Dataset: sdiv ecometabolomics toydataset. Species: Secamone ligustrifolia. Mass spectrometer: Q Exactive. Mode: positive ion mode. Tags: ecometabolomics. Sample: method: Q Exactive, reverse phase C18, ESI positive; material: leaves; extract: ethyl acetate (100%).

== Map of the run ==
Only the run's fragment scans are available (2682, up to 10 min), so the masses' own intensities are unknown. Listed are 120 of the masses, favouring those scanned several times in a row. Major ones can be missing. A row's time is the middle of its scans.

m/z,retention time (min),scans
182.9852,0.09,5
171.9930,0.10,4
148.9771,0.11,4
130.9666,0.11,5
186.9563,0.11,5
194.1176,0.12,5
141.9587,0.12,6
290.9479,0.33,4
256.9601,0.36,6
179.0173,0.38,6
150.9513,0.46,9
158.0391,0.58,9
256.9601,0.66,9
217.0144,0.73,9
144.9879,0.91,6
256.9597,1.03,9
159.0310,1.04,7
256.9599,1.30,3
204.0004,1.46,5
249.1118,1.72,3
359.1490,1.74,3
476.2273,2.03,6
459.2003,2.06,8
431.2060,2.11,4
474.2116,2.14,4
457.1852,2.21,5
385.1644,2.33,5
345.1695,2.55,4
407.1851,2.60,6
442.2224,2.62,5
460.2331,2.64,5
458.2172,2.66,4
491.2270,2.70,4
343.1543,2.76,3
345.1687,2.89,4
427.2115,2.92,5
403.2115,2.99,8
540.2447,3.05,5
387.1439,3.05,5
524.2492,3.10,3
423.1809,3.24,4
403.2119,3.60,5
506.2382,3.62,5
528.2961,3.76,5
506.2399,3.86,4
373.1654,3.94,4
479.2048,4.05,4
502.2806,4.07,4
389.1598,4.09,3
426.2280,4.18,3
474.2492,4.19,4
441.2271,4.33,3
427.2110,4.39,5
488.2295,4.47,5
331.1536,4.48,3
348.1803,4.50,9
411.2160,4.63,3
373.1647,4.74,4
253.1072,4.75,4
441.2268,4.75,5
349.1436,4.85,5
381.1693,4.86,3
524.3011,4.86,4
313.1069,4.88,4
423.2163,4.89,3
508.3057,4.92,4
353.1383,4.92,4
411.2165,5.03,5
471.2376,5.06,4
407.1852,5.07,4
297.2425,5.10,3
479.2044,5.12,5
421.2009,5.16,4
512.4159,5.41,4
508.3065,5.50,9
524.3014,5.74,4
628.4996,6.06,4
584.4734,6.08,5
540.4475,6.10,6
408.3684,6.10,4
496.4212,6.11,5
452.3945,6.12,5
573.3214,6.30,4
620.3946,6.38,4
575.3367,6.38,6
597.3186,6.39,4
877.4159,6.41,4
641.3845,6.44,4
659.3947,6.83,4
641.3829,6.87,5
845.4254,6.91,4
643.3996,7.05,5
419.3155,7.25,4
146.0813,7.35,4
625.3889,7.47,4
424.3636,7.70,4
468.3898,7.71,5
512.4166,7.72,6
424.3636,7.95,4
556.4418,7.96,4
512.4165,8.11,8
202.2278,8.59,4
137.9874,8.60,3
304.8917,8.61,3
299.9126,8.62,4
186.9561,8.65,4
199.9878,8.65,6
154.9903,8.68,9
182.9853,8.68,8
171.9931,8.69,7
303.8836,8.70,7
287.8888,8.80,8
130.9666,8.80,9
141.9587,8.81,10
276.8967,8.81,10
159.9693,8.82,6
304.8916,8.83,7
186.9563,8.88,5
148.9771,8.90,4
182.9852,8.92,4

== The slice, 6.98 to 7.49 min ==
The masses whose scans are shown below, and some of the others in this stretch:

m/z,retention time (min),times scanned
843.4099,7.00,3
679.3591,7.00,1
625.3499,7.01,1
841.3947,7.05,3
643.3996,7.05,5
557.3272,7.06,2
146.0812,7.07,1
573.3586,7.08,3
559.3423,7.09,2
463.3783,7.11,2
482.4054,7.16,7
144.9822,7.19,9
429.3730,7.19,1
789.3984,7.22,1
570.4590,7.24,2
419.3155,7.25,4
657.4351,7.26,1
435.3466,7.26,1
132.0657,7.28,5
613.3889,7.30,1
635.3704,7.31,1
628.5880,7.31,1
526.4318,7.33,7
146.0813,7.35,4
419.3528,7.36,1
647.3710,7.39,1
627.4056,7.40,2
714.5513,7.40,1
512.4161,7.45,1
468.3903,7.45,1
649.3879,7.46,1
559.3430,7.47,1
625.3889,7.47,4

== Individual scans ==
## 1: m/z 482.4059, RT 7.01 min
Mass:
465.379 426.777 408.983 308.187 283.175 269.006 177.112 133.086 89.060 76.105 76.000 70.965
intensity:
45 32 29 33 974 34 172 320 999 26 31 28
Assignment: C25H56NO7+; most likely C25H52O7 as [M+NH4]+. No structure assigned. Likely class: Organooxygen compounds.
Possible structures for C25H52O7 [M+NH4]+ (probability): 0.28 CCCCCCCCCCCCCOCCOCCOCCOCCOCCOCCO; 0.06 CCCCCCCCCCCC(C)OCCOCCOCCOCCOCCOCCO (in silico); 0.66 other
Fragment ions: 283.175 = C12H27O7+; 465.379 = C25H53O7+

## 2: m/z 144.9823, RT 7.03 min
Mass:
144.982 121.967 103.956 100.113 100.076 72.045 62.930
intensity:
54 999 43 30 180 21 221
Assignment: Reads as inorganic or metal-containing ion. This scan alone may not settle the call.

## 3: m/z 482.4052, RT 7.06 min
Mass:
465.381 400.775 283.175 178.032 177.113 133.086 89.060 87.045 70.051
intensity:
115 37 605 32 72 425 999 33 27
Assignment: C25H56NO7+; most likely C25H52O7 as [M+NH4]+. No structure assigned. Likely class: Organooxygen compounds.
Possible structures for C25H52O7 [M+NH4]+ (probability): 0.28 CCCCCCCCCCCCCOCCOCCOCCOCCOCCOCCO; 0.06 CCCCCCCCCCCC(C)OCCOCCOCCOCCOCCOCCO (in silico); 0.66 other
Fragment ions: 283.175 = C12H27O7+; 465.381 = C25H53O7+

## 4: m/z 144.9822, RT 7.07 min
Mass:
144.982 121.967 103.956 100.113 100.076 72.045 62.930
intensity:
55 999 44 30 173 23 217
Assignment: Reads as inorganic or metal-containing ion. This scan alone may not settle the call.

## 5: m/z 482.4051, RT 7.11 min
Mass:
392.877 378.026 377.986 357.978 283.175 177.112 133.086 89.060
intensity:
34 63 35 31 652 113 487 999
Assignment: C25H56NO7+; most likely C25H52O7 as [M+NH4]+. No structure assigned. Likely class: Organooxygen compounds.
Possible structures for C25H52O7 [M+NH4]+ (probability): 0.28 CCCCCCCCCCCCCOCCOCCOCCOCCOCCOCCO; 0.06 CCCCCCCCCCCC(C)OCCOCCOCCOCCOCCOCCO (in silico); 0.66 other

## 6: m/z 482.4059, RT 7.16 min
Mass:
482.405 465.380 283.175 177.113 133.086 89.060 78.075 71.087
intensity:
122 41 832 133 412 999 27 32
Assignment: C25H56NO7+; most likely C25H52O7 as [M+NH4]+. No structure assigned.
Possible structures for C25H52O7 [M+NH4]+ (probability): 0.28 CCCCCCCCCCCCCOCCOCCOCCOCCOCCOCCO; 0.06 CCCCCCCCCCCC(C)OCCOCCOCCOCCOCCOCCO (in silico); 0.66 other
Fragment ions: 283.175 = C12H27O7+; 465.380 = C25H53O7+; 482.405 = precursor

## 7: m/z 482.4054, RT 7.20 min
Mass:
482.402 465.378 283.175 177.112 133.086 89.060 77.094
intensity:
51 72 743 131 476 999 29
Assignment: C25H56NO7+; most likely C25H52O7 as [M+NH4]+. No structure assigned. Likely class: Organooxygen compounds.
Possible structures for C25H52O7 [M+NH4]+ (probability): 0.28 CCCCCCCCCCCCCOCCOCCOCCOCCOCCOCCO; 0.06 CCCCCCCCCCCC(C)OCCOCCOCCOCCOCCOCCO (in silico); 0.66 other

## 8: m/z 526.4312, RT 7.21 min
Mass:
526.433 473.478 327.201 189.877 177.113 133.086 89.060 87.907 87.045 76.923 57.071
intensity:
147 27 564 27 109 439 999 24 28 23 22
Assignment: C27H60NO8+; most likely C27H56O8 as [M+NH4]+. No structure assigned.
Possible structures for C27H56O8 [M+NH4]+ (probability): 0.19 CCCCCCCCCCCCCOCCOCCOCCOCCOCCOCCOCCO; 0.10 CCCCCCCCCCCC(C)OCCOCCOCCOCCOCCOCCOCCO (in silico); 0.71 other

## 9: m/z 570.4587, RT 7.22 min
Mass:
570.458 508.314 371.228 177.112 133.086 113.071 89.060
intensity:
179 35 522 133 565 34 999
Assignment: C29H64NO9+; most likely C29H60O9 as [M+NH4]+. No structure assigned.
Possible structures for C29H60O9 [M+NH4]+ (probability): 0.26 CCCCCCCCCCCC(C)OCCOCCOCCOCCOCCOCCOCCOCCO; 0.14 CCCCCCCCCCCCCOCCOCCOCCOCCOCCOCCOCCOCCO; 0.04 CCCCCCCCCCC(CC)OCCOCCOCCOCCOCCOCCOCCOCCO (in silico); 0.03 CCCCCCC(CCCCCC)OCCOCCOCCOCCOCCOCCOCCOCCO (in silico); 0.53 other
Fragment ions: 89.060 = C4H9O2+; 133.086 = C6H13O3+; 177.112 = C8H17O4+; 371.228 = C16H35O9+; 570.458 = precursor

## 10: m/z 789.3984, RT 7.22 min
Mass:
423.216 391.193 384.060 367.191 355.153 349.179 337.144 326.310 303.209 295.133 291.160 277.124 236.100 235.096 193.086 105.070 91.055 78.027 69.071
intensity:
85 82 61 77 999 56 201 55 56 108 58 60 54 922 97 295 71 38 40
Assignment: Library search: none. No formula scored well. Fragments with one fitting formula: 105.070 C8H9+, 91.055 C7H7+.

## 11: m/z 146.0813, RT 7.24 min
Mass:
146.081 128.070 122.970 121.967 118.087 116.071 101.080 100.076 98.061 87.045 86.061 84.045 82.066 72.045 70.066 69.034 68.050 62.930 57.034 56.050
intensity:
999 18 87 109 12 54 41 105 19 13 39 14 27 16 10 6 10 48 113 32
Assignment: C6H12NO3+; most likely C6H11NO3 as [M+H]+. No structure assigned.
Fragment ions: 56.050 = C3H6N+; 57.034 = C3H5O+; 68.050 = C4H6N+; 69.034 = C4H5O+; 70.066 = C4H8N+; 72.045 = C3H6NO+; 82.066 = C5H8N+; 84.045 = C4H6NO+; 86.061 = C4H8NO+; 87.045 = C4H7O2+; 98.061 = C5H8NO+; 100.076 = C5H10NO+; 116.071 = C5H10NO2+; 118.087 = C5H12NO2+; 128.070 = C6H10NO2+; 146.081 = precursor

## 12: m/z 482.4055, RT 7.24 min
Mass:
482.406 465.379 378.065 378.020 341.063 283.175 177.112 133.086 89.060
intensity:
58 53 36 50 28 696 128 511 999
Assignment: C25H56NO7+; most likely C25H52O7 as [M+NH4]+. No structure assigned. Likely class: Organooxygen compounds.
Possible structures for C25H52O7 [M+NH4]+ (probability): 0.28 CCCCCCCCCCCCCOCCOCCOCCOCCOCCOCCO; 0.06 CCCCCCCCCCCC(C)OCCOCCOCCOCCOCCOCCO (in silico); 0.66 other
Fragment ions: 465.379 = C25H53O7+; 482.406 = precursor

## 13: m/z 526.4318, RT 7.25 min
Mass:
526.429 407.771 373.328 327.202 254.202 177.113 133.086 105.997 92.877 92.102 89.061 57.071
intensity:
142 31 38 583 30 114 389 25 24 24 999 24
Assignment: C27H60NO8+; most likely C27H56O8 as [M+NH4]+. No structure assigned. Likely class: Organooxygen compounds.
Possible structures for C27H56O8 [M+NH4]+ (probability): 0.19 CCCCCCCCCCCCCOCCOCCOCCOCCOCCOCCOCCO; 0.10 CCCCCCCCCCCC(C)OCCOCCOCCOCCOCCOCCOCCO (in silico); 0.71 other
Fragment ions: 327.202 = C14H31O8+; 526.429 = precursor

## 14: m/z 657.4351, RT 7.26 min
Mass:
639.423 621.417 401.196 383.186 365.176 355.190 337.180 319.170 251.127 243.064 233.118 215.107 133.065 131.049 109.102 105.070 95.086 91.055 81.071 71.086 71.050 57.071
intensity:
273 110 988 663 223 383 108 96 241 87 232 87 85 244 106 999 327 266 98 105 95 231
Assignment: Tentative composition C39H61O8+.
Fragment ions: 57.071 = C4H9+; 71.050 = C4H7O+; 71.086 = C5H11+; 81.071 = C6H9+; 91.055 = C7H7+; 95.086 = C7H11+; 105.070 = C8H9+; 109.102 = C8H13+; 131.049 = C9H7O+; 133.065 = C9H9O+; 215.107 = C14H15O2+; 233.118 = C14H17O3+; 319.170 = C22H23O2+; 337.180 = C22H25O3+; 355.190 = C22H27O4+; 383.186 = C23H27O5+; 401.196 = C23H29O6+; 621.417 = C39H57O6+

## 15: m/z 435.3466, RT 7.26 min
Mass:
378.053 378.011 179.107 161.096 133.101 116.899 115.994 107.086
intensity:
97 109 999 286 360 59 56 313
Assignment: C27H47O4+; most likely C27H46O4 as [M+H]+. No structure assigned.
Possible structures for C27H46O4 [M+H]+ (probability): 0.52 3-O-palmitoylloliolide, CCCCCCCCCCCCCCCC(=O)OC1CC(C)(C)C2=CC(=O)OC2(C)C1; 0.48 other
Fragment ions: 107.086 = C8H11+; 133.101 = C10H13+; 161.096 = C11H13O+; 179.107 = C11H15O2+

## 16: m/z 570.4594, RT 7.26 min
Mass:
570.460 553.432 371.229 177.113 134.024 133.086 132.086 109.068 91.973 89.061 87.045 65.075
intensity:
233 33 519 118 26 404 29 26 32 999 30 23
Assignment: C29H64NO9+; most likely C29H60O9 as [M+NH4]+. No structure assigned. Likely class: Organooxygen compounds.
Possible structures for C29H60O9 [M+NH4]+ (probability): 0.26 CCCCCCCCCCCC(C)OCCOCCOCCOCCOCCOCCOCCOCCO; 0.14 CCCCCCCCCCCCCOCCOCCOCCOCCOCCOCCOCCOCCO; 0.04 CCCCCCCCCCC(CC)OCCOCCOCCOCCOCCOCCOCCOCCO (in silico); 0.03 CCCCCCC(CCCCCC)OCCOCCOCCOCCOCCOCCOCCOCCO (in silico); 0.53 other
Fragment ions: 89.061 = C4H9O2+; 133.086 = C6H13O3+; 177.113 = C8H17O4+; 371.229 = C16H35O9+; 570.460 = precursor

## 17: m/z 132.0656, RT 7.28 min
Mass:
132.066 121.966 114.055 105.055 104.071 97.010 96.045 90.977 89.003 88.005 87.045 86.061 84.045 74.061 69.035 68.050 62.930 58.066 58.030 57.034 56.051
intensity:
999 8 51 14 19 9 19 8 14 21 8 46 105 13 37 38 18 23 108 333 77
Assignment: C5H10NO3+; most likely C5H9NO3 as [M+H]+. No structure assigned.
Possible structures for C5H9NO3 [M+H]+ (probability): 0.09 [2-(hydroxymethyl)-4,5-dihydro-1,3-oxazol-4-yl]methanol, OCC1=NC(CO)CO1; 0.08 [4-(hydroxymethyl)-5H-1,3-oxazol-4-yl]methanol, OCC1(CO)COC=N1; 0.83 other
Fragment ions: 56.051 = C3H6N+; 57.034 = C3H5O+; 58.030 = C2H4NO+; 58.066 = C3H8N+; 68.050 = C4H6N+; 69.035 = C4H5O+; 74.061 = C3H8NO+; 84.045 = C4H6NO+; 86.061 = C4H8NO+; 96.045 = C5H6NO+; 104.071 = C4H10NO2+; 105.055 = C4H9O3+; 114.055 = C5H8NO2+; 132.066 = precursor

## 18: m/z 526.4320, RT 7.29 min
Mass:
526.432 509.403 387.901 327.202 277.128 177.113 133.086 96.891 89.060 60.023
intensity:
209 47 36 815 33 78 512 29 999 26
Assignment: C27H60NO8+; most likely C27H56O8 as [M+NH4]+. No structure assigned. Likely class: Organooxygen compounds.
Possible structures for C27H56O8 [M+NH4]+ (probability): 0.19 CCCCCCCCCCCCCOCCOCCOCCOCCOCCOCCOCCO; 0.10 CCCCCCCCCCCC(C)OCCOCCOCCOCCOCCOCCOCCO (in silico); 0.71 other
Fragment ions: 327.202 = C14H31O8+; 526.432 = precursor

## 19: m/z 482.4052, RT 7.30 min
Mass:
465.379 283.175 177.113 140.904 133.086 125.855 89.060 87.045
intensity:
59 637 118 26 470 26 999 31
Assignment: C25H56NO7+; most likely C25H52O7 as [M+NH4]+. No structure assigned. Likely class: Organooxygen compounds.
Possible structures for C25H52O7 [M+NH4]+ (probability): 0.28 CCCCCCCCCCCCCOCCOCCOCCOCCOCCOCCO; 0.06 CCCCCCCCCCCC(C)OCCOCCOCCOCCOCCOCCO (in silico); 0.66 other
Fragment ions: 283.175 = C12H27O7+; 465.379 = C25H53O7+

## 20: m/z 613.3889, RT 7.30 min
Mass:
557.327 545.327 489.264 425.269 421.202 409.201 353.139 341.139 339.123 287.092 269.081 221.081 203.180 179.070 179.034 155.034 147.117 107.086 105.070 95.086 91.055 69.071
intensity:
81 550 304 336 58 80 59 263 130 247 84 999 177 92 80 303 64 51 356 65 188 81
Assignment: Tentative composition C40H53O5+. Likely class: Prenol lipids.
Fragment ions: 69.071 = C5H9+; 91.055 = C7H7+; 95.086 = C7H11+; 105.070 = C8H9+; 107.086 = C8H11+; 147.117 = C11H15+; 155.034 = C7H7O4+; 179.034 = C9H7O4+; 179.070 = C10H11O3+; 203.180 = C15H23+; 221.081 = C12H13O4+; 287.092 = C16H15O5+; 339.123 = C20H19O5+; 341.139 = C20H21O5+; 353.139 = C21H21O5+; 409.201 = C25H29O5+; 421.202 = C26H29O5+; 425.269 = C27H37O4+; 489.264 = C31H37O5+; 545.327 = C35H45O5+; 557.327 = C36H45O5+

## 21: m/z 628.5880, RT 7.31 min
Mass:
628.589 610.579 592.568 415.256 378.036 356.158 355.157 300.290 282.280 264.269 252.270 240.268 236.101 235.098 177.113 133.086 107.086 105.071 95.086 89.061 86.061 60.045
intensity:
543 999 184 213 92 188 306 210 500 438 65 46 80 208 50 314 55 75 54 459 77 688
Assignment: A weak lead: Cer 38:0;O4, C38H77NO5, [M+H]+.
Fragment ions: 60.045 = C2H6NO+; 86.061 = C4H8NO+; 95.086 = C7H11+; 105.071 = C8H9+; 107.086 = C8H11+; 252.270 = C17H34N+; 264.269 = C18H34N+; 282.280 = C18H36NO+; 592.568 = C38H74NO3+; 610.579 = C38H76NO4+; 628.589 = precursor

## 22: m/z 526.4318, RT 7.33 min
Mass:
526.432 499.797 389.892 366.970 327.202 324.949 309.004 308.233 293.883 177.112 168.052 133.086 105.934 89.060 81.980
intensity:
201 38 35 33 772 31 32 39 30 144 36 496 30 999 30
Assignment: C27H60NO8+; most likely C27H56O8 as [M+NH4]+. No structure assigned. Likely class: Organooxygen compounds.
Possible structures for C27H56O8 [M+NH4]+ (probability): 0.19 CCCCCCCCCCCCCOCCOCCOCCOCCOCCOCCOCCO; 0.10 CCCCCCCCCCCC(C)OCCOCCOCCOCCOCCOCCOCCO (in silico); 0.71 other
Fragment ions: 327.202 = C14H31O8+; 526.432 = precursor

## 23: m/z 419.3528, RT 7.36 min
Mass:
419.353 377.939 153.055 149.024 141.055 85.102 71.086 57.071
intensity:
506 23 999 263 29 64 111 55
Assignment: C27H47O3+; most likely C27H46O3 as [M+H]+. No structure assigned.
Possible structures for C27H46O3 [M+H]+ (probability): 0.08 CCCCCCCCCCCCCCCCCCCCC1=CC(=O)C=C(OC)C1=O (in silico); 0.04 COc1c(O)cc(O)cc1CCC(C)CCCC(C)CCCC(C)CCC=C(C)C; 0.88 other
Fragment ions: 57.071 = C4H9+; 71.086 = C5H11+; 85.102 = C6H13+; 153.055 = C8H9O3+; 419.353 = precursor

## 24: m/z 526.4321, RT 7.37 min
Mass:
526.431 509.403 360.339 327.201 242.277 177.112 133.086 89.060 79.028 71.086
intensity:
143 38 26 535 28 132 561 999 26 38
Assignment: C27H60NO8+; most likely C27H56O8 as [M+NH4]+. No structure assigned. Likely class: Organooxygen compounds.
Possible structures for C27H56O8 [M+NH4]+ (probability): 0.19 CCCCCCCCCCCCCOCCOCCOCCOCCOCCOCCOCCO; 0.10 CCCCCCCCCCCC(C)OCCOCCOCCOCCOCCOCCOCCO (in silico); 0.71 other
Fragment ions: 327.201 = C14H31O8+; 526.431 = precursor

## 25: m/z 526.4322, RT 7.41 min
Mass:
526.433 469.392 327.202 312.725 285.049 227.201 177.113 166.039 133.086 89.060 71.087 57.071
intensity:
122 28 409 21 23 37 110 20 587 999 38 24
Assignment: C27H60NO8+; most likely C27H56O8 as [M+NH4]+. No structure assigned.
Possible structures for C27H56O8 [M+NH4]+ (probability): 0.19 CCCCCCCCCCCCCOCCOCCOCCOCCOCCOCCOCCO; 0.10 CCCCCCCCCCCC(C)OCCOCCOCCOCCOCCOCCOCCO (in silico); 0.71 other
Fragment ions: 327.202 = C14H31O8+; 526.433 = precursor

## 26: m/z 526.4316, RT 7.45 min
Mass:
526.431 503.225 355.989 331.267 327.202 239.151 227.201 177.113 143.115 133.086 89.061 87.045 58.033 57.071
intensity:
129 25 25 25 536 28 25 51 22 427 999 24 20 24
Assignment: C27H60NO8+; most likely C27H56O8 as [M+NH4]+. No structure assigned. Likely class: Organooxygen compounds.
Possible structures for C27H56O8 [M+NH4]+ (probability): 0.19 CCCCCCCCCCCCCOCCOCCOCCOCCOCCOCCOCCO; 0.10 CCCCCCCCCCCC(C)OCCOCCOCCOCCOCCOCCOCCO (in silico); 0.71 other
Fragment ions: 327.202 = C14H31O8+; 526.431 = precursor

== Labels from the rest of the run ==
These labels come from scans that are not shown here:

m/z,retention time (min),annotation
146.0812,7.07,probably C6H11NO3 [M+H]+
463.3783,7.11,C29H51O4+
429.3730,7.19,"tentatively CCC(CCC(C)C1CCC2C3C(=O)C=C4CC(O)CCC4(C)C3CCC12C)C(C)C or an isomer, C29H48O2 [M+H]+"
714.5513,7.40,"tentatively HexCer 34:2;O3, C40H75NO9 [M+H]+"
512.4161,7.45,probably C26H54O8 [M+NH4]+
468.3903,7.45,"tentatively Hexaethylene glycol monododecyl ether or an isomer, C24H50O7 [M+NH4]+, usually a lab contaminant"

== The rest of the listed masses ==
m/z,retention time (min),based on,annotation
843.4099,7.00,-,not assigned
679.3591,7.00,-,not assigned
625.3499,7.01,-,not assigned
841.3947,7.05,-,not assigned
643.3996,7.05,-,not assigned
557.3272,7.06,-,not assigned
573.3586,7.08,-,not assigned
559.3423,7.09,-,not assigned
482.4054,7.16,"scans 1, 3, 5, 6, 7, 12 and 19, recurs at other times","probably C25H52O7 [M+NH4]+ (perhaps background, or a peak's tail)"
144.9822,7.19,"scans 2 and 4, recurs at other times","probably an inorganic or metal-containing ion (perhaps background, or a peak's tail)"
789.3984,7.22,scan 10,not assigned
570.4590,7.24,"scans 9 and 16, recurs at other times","probably C29H60O9 [M+NH4]+ (perhaps background, or a peak's tail)"
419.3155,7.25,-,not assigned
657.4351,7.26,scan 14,tentatively C39H61O8+
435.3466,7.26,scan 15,probably C27H46O4 [M+H]+
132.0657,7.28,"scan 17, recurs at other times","probably C5H9NO3 [M+H]+ (perhaps background, or a peak's tail)"
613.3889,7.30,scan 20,tentatively C40H53O5+
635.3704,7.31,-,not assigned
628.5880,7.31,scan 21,"tentatively Cer 38:0;O4, C38H77NO5 [M+H]+"
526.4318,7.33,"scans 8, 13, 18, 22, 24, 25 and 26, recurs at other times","probably C27H56O8 [M+NH4]+ (perhaps background, or a peak's tail)"
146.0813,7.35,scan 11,probably C6H11NO3 [M+H]+
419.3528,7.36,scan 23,probably C27H46O3 [M+H]+
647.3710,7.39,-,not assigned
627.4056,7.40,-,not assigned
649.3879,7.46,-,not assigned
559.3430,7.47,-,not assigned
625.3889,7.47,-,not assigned